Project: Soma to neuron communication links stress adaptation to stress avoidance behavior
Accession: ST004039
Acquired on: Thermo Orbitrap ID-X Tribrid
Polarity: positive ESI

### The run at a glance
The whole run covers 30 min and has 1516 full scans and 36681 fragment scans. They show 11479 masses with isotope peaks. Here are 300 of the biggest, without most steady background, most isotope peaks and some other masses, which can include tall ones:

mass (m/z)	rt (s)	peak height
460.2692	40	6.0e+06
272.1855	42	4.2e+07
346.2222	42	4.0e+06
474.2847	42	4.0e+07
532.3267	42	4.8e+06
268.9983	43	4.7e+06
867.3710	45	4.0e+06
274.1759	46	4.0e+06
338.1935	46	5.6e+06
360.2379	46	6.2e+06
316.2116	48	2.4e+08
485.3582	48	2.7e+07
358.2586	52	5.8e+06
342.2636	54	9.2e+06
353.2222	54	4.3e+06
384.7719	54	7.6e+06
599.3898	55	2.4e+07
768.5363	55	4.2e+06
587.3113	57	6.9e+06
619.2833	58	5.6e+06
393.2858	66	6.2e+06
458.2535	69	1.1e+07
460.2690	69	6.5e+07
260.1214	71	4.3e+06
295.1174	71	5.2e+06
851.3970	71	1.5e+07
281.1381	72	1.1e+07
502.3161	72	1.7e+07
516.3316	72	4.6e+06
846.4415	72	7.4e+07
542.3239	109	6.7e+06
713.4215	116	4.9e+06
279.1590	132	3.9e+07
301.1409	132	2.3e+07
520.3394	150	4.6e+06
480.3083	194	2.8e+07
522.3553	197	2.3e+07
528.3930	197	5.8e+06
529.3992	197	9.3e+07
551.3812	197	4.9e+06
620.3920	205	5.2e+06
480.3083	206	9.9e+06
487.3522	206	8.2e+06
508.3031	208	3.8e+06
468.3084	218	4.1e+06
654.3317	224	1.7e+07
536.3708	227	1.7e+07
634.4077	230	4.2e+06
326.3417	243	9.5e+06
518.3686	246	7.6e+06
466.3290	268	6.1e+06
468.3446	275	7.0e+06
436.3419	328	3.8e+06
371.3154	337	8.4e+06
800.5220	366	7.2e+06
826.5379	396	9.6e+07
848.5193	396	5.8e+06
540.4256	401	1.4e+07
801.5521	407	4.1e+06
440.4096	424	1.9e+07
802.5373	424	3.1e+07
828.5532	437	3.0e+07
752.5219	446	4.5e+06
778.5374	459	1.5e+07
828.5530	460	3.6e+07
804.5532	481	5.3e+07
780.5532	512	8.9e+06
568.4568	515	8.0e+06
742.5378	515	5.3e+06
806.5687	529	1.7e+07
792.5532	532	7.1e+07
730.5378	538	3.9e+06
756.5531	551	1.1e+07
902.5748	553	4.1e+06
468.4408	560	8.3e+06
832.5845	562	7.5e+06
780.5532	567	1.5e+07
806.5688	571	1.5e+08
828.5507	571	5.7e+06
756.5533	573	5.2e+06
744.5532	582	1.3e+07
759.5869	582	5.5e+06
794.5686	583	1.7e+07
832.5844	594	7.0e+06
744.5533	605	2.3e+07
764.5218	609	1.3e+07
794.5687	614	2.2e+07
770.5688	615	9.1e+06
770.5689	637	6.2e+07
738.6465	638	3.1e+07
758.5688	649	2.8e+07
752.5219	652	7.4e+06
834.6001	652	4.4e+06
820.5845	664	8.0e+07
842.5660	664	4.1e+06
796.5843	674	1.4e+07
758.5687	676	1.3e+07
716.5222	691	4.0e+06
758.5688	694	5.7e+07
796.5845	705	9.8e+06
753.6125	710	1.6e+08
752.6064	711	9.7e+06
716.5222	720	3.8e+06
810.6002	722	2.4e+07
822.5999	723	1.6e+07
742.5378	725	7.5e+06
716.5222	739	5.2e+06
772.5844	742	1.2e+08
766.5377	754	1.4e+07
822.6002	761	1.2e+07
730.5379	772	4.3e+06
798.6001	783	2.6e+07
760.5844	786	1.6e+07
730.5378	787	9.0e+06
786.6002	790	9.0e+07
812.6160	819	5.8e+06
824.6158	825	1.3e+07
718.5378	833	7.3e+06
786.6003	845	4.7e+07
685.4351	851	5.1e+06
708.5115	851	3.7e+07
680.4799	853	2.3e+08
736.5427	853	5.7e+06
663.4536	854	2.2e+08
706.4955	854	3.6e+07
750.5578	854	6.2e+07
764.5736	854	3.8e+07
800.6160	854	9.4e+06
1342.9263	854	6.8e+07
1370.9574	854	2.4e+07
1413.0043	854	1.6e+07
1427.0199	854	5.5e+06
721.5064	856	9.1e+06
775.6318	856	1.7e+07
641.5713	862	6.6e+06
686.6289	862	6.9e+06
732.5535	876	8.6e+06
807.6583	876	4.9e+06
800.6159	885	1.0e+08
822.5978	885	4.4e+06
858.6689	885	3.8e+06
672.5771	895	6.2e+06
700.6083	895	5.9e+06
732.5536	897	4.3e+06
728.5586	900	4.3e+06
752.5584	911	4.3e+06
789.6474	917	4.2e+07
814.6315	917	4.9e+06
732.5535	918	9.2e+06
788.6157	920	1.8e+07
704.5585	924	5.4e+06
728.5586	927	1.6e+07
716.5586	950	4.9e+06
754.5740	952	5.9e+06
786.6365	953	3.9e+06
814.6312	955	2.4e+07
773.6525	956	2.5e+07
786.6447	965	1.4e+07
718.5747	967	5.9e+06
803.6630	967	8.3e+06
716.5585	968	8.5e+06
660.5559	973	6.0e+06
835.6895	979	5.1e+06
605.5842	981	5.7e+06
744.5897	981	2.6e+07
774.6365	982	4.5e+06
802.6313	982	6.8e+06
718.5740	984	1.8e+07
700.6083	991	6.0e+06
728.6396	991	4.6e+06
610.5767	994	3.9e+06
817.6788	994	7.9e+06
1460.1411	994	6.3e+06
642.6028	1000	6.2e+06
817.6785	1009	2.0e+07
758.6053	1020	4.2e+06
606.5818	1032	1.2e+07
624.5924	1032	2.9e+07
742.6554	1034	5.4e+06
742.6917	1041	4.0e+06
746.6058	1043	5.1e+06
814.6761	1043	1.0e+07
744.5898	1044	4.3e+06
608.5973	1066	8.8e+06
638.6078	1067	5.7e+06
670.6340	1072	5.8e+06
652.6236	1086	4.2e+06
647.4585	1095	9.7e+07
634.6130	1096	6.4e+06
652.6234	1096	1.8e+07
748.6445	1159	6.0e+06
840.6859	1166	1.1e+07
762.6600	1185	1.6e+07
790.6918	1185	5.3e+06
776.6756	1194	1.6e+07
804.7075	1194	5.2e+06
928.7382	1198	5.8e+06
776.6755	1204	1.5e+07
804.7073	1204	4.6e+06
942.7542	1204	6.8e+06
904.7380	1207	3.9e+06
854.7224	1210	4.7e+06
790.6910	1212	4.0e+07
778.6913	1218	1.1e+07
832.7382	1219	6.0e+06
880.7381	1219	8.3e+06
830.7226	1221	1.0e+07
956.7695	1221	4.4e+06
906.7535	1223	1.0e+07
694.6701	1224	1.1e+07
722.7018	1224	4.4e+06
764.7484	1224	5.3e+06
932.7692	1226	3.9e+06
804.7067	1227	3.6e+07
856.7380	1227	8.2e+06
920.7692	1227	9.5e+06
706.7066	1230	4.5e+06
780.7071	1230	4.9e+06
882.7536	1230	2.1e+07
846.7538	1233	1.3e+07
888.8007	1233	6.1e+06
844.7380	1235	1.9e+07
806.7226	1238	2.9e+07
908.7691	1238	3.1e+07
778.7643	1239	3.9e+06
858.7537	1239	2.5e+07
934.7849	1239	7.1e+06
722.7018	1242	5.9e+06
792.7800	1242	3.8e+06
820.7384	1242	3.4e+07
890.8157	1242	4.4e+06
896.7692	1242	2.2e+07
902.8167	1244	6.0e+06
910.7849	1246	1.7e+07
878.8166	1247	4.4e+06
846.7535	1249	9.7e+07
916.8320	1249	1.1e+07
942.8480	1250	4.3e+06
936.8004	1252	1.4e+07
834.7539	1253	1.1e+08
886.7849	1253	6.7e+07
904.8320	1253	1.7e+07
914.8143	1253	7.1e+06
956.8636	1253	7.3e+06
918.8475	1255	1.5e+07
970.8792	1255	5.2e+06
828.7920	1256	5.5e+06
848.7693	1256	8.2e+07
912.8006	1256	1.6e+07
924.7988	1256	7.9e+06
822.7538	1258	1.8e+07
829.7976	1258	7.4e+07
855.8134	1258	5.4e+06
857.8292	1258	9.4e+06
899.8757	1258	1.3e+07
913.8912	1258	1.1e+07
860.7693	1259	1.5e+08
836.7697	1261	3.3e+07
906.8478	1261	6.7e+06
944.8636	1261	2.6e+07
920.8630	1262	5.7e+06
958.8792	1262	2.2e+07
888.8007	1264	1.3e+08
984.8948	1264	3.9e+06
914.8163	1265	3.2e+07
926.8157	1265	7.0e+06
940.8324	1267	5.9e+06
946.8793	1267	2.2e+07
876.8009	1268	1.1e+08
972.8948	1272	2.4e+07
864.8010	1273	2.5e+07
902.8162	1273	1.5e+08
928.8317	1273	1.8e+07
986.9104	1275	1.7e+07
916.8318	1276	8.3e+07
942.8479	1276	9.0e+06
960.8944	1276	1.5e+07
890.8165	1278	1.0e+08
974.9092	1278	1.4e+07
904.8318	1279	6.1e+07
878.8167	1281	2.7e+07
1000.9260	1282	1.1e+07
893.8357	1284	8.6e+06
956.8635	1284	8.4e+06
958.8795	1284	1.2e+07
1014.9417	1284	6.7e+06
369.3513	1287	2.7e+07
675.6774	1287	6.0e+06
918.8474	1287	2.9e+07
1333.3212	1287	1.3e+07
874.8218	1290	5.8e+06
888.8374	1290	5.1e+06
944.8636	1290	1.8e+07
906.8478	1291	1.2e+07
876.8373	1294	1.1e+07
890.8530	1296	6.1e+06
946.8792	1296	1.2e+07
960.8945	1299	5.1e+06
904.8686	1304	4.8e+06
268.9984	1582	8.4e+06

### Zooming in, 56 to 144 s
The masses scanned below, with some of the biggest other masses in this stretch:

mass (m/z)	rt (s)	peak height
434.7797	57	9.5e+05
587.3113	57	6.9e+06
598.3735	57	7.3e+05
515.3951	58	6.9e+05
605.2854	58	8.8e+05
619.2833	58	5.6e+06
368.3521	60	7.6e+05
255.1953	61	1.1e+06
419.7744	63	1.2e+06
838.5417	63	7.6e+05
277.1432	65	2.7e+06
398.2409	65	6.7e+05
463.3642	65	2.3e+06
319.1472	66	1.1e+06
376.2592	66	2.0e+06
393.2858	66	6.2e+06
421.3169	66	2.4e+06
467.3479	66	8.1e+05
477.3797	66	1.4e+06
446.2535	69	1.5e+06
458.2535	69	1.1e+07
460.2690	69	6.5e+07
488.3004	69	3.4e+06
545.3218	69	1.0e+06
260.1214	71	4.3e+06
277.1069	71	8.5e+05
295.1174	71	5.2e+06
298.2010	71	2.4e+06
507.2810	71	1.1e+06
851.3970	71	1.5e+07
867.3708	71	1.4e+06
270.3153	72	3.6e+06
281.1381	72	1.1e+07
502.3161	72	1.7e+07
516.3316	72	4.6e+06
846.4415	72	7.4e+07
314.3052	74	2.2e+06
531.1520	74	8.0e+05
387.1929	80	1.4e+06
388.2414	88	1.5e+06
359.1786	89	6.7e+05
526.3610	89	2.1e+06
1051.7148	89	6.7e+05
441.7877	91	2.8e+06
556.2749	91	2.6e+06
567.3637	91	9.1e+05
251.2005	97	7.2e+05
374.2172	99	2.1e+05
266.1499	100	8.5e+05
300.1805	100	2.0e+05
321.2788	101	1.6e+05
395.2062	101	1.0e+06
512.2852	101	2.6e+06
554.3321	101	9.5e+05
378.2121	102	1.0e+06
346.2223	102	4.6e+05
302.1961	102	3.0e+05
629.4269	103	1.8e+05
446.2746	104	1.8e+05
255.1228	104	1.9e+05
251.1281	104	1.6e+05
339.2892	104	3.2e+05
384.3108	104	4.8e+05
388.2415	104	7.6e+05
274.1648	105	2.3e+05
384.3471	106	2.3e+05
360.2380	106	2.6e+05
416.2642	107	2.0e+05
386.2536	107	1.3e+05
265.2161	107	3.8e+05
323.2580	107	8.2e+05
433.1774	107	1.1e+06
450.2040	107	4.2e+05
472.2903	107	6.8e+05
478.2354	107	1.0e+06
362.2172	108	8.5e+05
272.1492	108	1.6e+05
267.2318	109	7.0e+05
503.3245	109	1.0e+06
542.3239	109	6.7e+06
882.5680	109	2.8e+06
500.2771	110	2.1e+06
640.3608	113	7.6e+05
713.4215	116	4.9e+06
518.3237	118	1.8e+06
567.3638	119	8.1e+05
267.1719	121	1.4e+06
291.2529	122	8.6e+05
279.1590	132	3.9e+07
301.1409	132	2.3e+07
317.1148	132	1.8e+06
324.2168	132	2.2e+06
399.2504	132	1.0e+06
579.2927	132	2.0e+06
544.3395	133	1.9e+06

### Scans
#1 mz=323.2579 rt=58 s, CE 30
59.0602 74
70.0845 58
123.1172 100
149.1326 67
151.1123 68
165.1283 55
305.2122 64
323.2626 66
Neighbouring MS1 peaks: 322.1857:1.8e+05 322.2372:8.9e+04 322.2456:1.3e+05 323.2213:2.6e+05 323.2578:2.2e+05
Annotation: Peaks explained: 151.1123 C10H15O+, 149.1326 C11H17+, 123.1172 C9H15+. Best ion formula, uncertain: C20H35O3+. The spectrum may be mixed.

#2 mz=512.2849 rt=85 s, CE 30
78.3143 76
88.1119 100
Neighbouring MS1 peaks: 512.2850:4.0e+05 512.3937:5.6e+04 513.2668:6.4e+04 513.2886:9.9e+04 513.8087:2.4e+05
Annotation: Best ion formula, uncertain: C26H42NO9+. A better scan would help confirm this.

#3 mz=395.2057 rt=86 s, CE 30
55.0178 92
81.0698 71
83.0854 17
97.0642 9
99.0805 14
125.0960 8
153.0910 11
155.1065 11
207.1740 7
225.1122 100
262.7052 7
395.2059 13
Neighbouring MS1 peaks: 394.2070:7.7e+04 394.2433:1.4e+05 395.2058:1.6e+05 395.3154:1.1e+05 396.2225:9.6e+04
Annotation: Best ion formula, uncertain: C21H31O7+. The spectrum may be mixed.

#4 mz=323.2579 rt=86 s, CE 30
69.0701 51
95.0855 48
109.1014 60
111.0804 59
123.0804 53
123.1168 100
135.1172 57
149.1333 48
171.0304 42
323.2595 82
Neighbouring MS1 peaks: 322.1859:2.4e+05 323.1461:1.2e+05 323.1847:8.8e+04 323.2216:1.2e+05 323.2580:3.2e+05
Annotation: Composition C20H35O3+; not identified further. Class: Prenol lipids.
Candidates for C20H34O3 [M+H]+, with the chance of each: 0.13 CC1CCC2C(C)(C)CCCC2(C)C12CCC(C)(CC(=O)O)O2 | 0.87 not listed

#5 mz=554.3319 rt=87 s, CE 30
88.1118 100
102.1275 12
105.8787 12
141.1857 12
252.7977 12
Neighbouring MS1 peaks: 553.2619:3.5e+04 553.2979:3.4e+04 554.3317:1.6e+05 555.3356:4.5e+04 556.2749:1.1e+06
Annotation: Fragments with one fitting formula: 102.1275 C6H16N+, 88.1118 C5H14N+.

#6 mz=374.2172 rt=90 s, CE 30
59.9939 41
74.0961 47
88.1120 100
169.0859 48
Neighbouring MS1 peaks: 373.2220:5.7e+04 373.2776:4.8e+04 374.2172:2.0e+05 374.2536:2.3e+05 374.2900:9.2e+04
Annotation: Best ion formula, uncertain: C18H32NO7+. A better scan would help confirm this. The spectrum may be mixed.

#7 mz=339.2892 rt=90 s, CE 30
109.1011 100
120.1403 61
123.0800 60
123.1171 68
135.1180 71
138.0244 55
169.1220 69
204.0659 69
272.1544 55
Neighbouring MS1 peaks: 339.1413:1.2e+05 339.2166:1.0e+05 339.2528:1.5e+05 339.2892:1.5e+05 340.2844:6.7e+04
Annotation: Best ion formula, uncertain: C21H39O3+. The spectrum may be mixed.

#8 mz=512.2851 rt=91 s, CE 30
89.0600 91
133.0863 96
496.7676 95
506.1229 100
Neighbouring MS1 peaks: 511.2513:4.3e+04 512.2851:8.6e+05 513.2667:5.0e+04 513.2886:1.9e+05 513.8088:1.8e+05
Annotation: Best ion formula, uncertain: C26H42NO9+. A better scan would help confirm this. Much of the strong signal is not assigned to this ion.

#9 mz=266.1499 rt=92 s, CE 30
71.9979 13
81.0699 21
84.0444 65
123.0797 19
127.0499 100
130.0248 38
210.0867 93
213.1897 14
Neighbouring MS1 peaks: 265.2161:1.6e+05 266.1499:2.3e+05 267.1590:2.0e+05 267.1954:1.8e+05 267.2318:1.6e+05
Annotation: Fragment formulas: 210.0867 C9H12N3O3+, 130.0248 C3H4N3O3+, 127.0499 C5H7N2O2+, 123.0797 C8H11O+, 84.0444 C4H6NO+, 81.0699 C6H9+. Ion C13H20N3O3+, likely [M+H]+ of C13H19N3O3; structure open.
Candidates for C13H19N3O3 [M+H]+, with the chance of each: 0.10 C=CCn1c(=O)n(CC=C)c(=O)n(C(C)(C)C)c1=O (in silico) | 0.04 1-butyl-3,5-bis(prop-2-enyl)-1,3,5-triazinane-2,4,6-trione, C=CCn1c(=O)n(CC=C)c(=O)n(CCCC)c1=O | 0.86 not listed

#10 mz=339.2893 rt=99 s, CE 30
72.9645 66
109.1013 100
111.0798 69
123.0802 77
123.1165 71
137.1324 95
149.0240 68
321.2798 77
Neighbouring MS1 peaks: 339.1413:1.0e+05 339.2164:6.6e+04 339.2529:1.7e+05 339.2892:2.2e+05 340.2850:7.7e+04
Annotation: Ion C21H39O3+, likely [M+H]+ of C21H38O3; structure open.
Candidates for C21H38O3 [M+H]+, with the chance of each: 0.19 COC(=O)CC(C)CCC1C(C)(O)CCC2C(C)(C)CCCC21C | 0.03 CC(CCOC=O)CCC1C(C)(O)CCC2C(C)(C)CCCC21C | 0.78 not listed

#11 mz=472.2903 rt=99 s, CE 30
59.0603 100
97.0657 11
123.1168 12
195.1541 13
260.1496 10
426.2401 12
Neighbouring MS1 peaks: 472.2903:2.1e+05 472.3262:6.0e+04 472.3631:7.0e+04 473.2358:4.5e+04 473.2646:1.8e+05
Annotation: Fragments with one fitting formula: 123.1168 C9H15+, 59.0603 C2H7N2+.

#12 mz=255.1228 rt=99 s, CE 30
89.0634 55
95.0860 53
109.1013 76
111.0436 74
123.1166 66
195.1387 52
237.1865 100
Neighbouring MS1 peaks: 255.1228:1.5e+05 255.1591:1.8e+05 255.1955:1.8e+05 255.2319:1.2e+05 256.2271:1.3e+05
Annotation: Best ion formula, uncertain: C13H19O5+. A better scan would help confirm this. The spectrum may be mixed.

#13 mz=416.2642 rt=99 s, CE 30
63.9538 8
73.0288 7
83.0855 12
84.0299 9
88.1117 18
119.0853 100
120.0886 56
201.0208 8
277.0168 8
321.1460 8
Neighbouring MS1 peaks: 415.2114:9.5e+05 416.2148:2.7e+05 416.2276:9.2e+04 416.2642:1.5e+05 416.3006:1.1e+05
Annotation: Fragments with one fitting formula: 119.0853 C9H11+, 88.1117 C5H14N+, 83.0855 C6H11+. The spectrum may be mixed.

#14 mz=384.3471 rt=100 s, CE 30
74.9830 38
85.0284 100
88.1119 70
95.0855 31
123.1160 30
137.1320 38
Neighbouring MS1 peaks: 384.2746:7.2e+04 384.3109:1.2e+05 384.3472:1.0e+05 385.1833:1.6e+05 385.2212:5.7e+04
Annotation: Assigned product ions: 137.1320 C10H17+, 95.0855 C7H11+, 88.1119 C5H14N+, 85.0284 C4H5O2+. Composition C23H46NO3+; not identified further.

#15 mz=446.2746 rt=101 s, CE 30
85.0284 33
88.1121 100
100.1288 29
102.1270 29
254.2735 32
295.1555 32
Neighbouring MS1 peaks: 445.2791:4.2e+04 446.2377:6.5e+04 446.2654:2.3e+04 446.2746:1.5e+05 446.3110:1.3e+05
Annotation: Ion C22H40NO8+, likely [M+H]+ of C22H39NO8; structure open. Class: Fatty Acyls. A better scan would help confirm this. The spectrum may be mixed.

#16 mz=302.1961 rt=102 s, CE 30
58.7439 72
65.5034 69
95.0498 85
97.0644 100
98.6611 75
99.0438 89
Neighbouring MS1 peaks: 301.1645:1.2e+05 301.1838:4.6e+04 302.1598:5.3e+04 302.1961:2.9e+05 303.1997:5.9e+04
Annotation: Fragment formulas: 99.0438 C5H7O2+, 97.0644 C6H9O+, 95.0498 C6H7O+. Composition C15H28NO5+; not identified further.

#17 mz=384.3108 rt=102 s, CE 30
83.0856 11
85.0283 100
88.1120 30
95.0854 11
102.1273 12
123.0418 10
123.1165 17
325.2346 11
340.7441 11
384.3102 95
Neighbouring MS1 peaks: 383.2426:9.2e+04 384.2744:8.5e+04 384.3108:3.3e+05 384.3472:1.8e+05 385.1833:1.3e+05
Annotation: Assigned ions: 123.1165 C9H15+, 102.1273 C6H16N+, 88.1120 C5H14N+, 85.0283 C4H5O2+. Composition C22H42NO4+; not identified further. Class: Fatty Acyls. The spectrum may be mixed.

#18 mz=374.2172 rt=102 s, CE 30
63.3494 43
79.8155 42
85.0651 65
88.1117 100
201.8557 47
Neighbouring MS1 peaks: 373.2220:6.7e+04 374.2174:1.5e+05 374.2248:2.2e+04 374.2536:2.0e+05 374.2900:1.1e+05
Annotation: Best ion formula, uncertain: C18H32NO7+. A better scan would help confirm this. The spectrum may be mixed.

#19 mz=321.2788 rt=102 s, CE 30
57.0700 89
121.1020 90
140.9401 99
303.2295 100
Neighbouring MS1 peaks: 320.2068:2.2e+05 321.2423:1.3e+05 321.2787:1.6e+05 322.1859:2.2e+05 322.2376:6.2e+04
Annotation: Composition C21H37O2+; not identified further. A better scan would help confirm this. The spectrum may be mixed.

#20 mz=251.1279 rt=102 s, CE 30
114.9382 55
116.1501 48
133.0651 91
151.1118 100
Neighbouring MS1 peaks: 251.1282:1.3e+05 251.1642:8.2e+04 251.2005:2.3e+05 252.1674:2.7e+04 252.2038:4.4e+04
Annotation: Assigned ions: 151.1118 C10H15O+, 133.0651 C9H9O+. Best ion formula, uncertain: C14H19O4+. The spectrum may be mixed.

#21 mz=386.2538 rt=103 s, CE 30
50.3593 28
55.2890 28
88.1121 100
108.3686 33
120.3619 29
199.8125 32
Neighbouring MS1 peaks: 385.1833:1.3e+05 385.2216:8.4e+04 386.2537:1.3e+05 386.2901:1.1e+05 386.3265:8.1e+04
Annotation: Best ion formula, uncertain: C20H36NO6+. A better scan would help confirm this. Much of the strong signal is not assigned to this ion. The spectrum may be mixed.

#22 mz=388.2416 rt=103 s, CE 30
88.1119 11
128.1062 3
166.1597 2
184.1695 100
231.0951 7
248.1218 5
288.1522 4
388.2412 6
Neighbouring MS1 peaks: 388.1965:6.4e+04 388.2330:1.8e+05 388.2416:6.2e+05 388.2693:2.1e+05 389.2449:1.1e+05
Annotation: Fragment formulas: 231.0951 C13H15N2S+, 184.1695 C11H22NO+, 88.1119 C5H14N+. Level 4: C22H33N3OS | [M+H]+.

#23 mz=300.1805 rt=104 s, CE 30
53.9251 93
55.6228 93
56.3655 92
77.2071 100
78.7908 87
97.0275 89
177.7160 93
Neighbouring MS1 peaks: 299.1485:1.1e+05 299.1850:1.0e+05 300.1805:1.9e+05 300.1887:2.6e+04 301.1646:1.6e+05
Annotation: Composition C15H26NO5+; not identified further. A better scan would help confirm this. Much of the strong signal is not assigned to this ion.

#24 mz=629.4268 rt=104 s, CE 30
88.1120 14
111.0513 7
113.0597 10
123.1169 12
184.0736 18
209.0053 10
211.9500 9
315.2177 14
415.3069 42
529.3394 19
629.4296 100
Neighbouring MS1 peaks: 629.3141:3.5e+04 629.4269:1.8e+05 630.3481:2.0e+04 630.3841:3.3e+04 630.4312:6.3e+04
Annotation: Fragments with one fitting formula: 123.1169 C9H15+, 113.0597 C6H9O2+, 88.1120 C5H14N+.

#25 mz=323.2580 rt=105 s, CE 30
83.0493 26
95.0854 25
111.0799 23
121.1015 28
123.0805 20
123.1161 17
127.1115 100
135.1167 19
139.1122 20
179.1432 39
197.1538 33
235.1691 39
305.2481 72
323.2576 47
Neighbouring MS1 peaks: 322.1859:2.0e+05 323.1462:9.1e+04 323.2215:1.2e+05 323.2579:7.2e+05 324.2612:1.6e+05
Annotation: Assigned ions: 235.1691 C15H23O2+, 127.1115 C8H15O+. Composition C20H35O3+; not identified further.

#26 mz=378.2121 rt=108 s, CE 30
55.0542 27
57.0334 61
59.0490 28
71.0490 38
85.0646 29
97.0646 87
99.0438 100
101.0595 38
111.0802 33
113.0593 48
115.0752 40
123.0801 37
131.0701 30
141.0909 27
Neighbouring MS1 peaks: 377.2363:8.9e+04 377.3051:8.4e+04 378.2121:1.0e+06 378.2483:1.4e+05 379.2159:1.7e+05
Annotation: Fragments: 113.0593 C6H9O2+, 99.0438 C5H7O2+, 97.0646 C6H9O+, 57.0334 C3H5O+. Composition C17H32NO8+; not identified further.

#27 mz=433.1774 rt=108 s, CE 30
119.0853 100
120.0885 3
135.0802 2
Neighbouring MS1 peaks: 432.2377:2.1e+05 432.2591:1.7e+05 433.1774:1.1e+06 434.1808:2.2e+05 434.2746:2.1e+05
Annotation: Fragments with one fitting formula: 119.0853 C9H11+.

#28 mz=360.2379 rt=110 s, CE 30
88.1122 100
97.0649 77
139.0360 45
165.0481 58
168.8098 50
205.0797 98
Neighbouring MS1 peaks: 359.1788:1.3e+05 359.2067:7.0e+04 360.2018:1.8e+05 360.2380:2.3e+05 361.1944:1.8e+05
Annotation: Peaks explained: 97.0649 C6H9O+, 88.1122 C5H14N+. Best ion formula, uncertain: C18H34NO6+. Much of the strong signal is not assigned to this ion. The spectrum may be mixed.

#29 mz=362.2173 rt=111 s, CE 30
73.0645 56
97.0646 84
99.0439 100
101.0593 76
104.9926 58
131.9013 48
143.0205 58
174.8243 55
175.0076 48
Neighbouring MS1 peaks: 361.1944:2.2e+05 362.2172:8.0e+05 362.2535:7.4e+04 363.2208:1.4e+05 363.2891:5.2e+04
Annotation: Composition C17H32NO7+; not identified further. A better scan would help confirm this.

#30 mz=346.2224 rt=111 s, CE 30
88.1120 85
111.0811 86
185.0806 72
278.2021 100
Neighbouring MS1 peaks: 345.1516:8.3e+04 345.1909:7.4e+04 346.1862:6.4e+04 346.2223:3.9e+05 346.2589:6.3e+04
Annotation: Best ion formula, uncertain: C17H32NO6+. A better scan would help confirm this.

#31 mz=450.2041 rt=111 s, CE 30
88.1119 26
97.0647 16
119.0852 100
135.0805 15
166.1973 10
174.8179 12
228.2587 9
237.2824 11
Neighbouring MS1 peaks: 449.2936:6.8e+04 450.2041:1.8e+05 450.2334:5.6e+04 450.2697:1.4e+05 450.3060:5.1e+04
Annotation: Fragments with one fitting formula: 135.0805 C9H11O+, 119.0852 C9H11+, 97.0647 C6H9O+, 88.1119 C5H14N+. Ranked ion formulas (unconfirmed): C23H33NO6P+, score 0.36. The spectrum may be mixed.

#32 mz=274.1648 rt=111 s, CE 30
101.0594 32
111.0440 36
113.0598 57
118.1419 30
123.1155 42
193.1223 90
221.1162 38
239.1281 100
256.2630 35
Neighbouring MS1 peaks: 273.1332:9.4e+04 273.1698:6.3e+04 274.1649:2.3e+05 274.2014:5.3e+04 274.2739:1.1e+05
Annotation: Peaks explained: 239.1281 C13H19O4+, 221.1162 C13H17O3+, 193.1223 C12H17O2+, 113.0598 C6H9O2+. Ion C13H24NO5+, likely [M+NH4]+ of C13H20O5; structure open.

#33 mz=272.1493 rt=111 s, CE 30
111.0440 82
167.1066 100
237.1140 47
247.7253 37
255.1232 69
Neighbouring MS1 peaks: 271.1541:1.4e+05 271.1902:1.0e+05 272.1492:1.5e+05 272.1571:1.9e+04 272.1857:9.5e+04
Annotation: Peaks explained: 255.1232 C13H19O5+, 167.1066 C10H15O2+, 111.0440 C6H7O2+. Ion C13H22NO5+, likely [M+NH4]+ of C13H18O5; structure open.

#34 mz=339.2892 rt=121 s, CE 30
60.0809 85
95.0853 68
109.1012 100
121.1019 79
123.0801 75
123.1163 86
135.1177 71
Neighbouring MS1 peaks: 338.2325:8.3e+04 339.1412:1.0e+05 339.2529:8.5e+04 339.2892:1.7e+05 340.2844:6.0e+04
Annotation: Assigned ions: 123.1163 C9H15+, 123.0801 C8H11O+, 121.1019 C9H13+, 109.1012 C8H13+. Composition C21H39O3+; not identified further. Possibly formed in the source.

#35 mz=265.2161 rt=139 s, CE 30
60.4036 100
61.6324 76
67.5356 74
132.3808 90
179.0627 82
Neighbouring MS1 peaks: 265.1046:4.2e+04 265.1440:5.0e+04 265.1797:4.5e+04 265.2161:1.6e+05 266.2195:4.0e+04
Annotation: Best ion formula, uncertain: C17H29O2+. Another ion of the same compound would help confirm this. Much of the strong signal is not assigned to this ion.

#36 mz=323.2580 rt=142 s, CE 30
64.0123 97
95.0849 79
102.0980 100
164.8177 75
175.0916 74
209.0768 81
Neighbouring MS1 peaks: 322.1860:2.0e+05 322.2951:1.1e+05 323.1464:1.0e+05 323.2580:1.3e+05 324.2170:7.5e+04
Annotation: Best ion formula, uncertain: C20H35O3+. A better scan would help confirm this. Much of the strong signal is not assigned to this ion. The spectrum may be mixed.

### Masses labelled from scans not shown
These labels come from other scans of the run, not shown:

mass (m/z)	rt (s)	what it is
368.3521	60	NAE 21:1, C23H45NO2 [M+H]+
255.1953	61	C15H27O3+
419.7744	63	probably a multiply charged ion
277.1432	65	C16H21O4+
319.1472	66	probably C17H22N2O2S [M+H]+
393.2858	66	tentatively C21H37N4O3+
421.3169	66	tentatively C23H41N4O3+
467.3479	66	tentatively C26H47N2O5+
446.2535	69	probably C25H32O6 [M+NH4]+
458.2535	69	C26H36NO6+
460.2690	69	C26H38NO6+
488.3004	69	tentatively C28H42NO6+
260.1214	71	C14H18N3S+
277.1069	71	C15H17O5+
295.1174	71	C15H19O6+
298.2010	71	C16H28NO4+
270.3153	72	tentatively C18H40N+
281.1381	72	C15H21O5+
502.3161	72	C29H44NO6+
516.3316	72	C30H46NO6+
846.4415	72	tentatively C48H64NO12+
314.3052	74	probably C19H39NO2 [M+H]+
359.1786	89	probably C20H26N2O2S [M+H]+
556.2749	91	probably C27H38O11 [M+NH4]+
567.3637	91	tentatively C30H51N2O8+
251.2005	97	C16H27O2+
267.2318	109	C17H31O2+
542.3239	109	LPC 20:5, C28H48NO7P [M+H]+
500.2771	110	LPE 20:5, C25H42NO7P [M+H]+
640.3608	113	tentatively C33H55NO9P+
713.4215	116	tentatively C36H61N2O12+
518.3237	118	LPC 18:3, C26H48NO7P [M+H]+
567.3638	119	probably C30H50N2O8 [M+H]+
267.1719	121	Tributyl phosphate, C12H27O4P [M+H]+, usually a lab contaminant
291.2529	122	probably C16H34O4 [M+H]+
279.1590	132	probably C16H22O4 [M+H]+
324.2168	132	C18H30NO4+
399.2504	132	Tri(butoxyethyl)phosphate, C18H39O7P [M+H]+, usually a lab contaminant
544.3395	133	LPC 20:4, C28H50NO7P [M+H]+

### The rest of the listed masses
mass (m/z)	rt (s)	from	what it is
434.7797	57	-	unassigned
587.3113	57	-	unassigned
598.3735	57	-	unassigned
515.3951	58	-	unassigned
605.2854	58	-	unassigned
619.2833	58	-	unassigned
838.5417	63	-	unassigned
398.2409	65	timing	probably [M+Na]+ of the molecule that gives 393.2858 (tentatively C21H33N3O3)
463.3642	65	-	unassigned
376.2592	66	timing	probably [M+H]+ of the molecule that gives 393.2858 (tentatively C21H33N3O3)
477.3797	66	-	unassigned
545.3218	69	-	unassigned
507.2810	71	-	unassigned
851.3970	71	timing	probably [M+Na]+ of the molecule that gives 846.4415 (tentatively C48H60O12)
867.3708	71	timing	probably [M+K]+ of the molecule that gives 846.4415 (tentatively C48H60O12)
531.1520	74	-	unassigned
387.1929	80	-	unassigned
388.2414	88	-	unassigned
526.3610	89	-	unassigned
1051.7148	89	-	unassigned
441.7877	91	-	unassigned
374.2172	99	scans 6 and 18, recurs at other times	tentatively C18H32NO7+ (the spectrum may be mixed) (perhaps background, or a peak's tail)
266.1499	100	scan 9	probably C13H19N3O3 [M+H]+
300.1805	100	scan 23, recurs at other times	probably C15H26NO5+ (the spectrum may be mixed) (perhaps background, or a peak's tail)
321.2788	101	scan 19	probably C21H37O2+ (the spectrum may be mixed)
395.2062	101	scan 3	tentatively C21H31O7+ (the spectrum may be mixed)
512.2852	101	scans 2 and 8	tentatively C26H42NO9+
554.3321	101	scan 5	unassigned
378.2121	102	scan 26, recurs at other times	C17H32NO8+ (perhaps background, or a peak's tail)
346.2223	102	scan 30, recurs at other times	tentatively C17H32NO6+ (perhaps background, or a peak's tail)
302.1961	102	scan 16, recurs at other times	C15H28NO5+ (perhaps background, or a peak's tail)
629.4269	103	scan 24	unassigned
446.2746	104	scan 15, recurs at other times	probably C22H39NO8 [M+H]+ (the spectrum may be mixed) (perhaps background, or a peak's tail)
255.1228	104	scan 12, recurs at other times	tentatively C13H19O5+ (the spectrum may be mixed) (perhaps background, or a peak's tail)
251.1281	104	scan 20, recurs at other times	tentatively C14H19O4+ (the spectrum may be mixed) (perhaps background, or a peak's tail)
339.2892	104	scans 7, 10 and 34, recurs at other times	probably C21H38O3 [M+H]+ (perhaps background, or a peak's tail)
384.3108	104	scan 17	C22H42NO4+ (the spectrum may be mixed)
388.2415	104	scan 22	probably C22H33N3OS [M+H]+
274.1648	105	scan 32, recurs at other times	probably C13H20O5 [M+NH4]+ (perhaps background, or a peak's tail)
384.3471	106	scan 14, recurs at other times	C23H46NO3+ (perhaps background, or a peak's tail)
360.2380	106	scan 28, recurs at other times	tentatively C18H34NO6+ (the spectrum may be mixed) (perhaps background, or a peak's tail)
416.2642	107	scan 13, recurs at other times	unassigned (perhaps background, or a peak's tail)
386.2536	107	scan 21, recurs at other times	tentatively C20H36NO6+ (the spectrum may be mixed) (perhaps background, or a peak's tail)
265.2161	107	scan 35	tentatively C17H29O2+ (the spectrum may be mixed)
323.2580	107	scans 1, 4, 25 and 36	tentatively C20H35O3+ (the spectrum may be mixed)
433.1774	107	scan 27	unassigned
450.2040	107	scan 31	unassigned
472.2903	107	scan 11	unassigned
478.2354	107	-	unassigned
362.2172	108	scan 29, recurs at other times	probably C17H32NO7+ (perhaps background, or a peak's tail)
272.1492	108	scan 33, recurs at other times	probably C13H18O5 [M+NH4]+ (perhaps background, or a peak's tail)
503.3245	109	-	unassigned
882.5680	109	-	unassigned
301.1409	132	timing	probably [M+Na]+ of the molecule that gives 279.1590 (C16H22O4)
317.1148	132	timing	probably [M+K]+ of the molecule that gives 279.1590 (C16H22O4)
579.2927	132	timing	probably [2M+Na]+ of the molecule that gives 279.1590 (C16H22O4)

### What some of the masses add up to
- At 66 s, 3 masses probably come from one molecule, C21H33N3O3: 393.2858 [M+NH4]+, 376.2592 [M+H]+ and 398.2409 [M+Na]+.
- At 72 s, 3 masses probably come from one molecule, C48H60O12: 846.4415 [M+NH4]+, 851.3970 [M+Na]+ and 867.3708 [M+K]+.
- At 132 s, 4 masses probably come from one molecule, C16H22O4: 279.1590 [M+H]+, 301.1409 [M+Na]+, 317.1148 [M+K]+ and 579.2927 [2M+Na]+.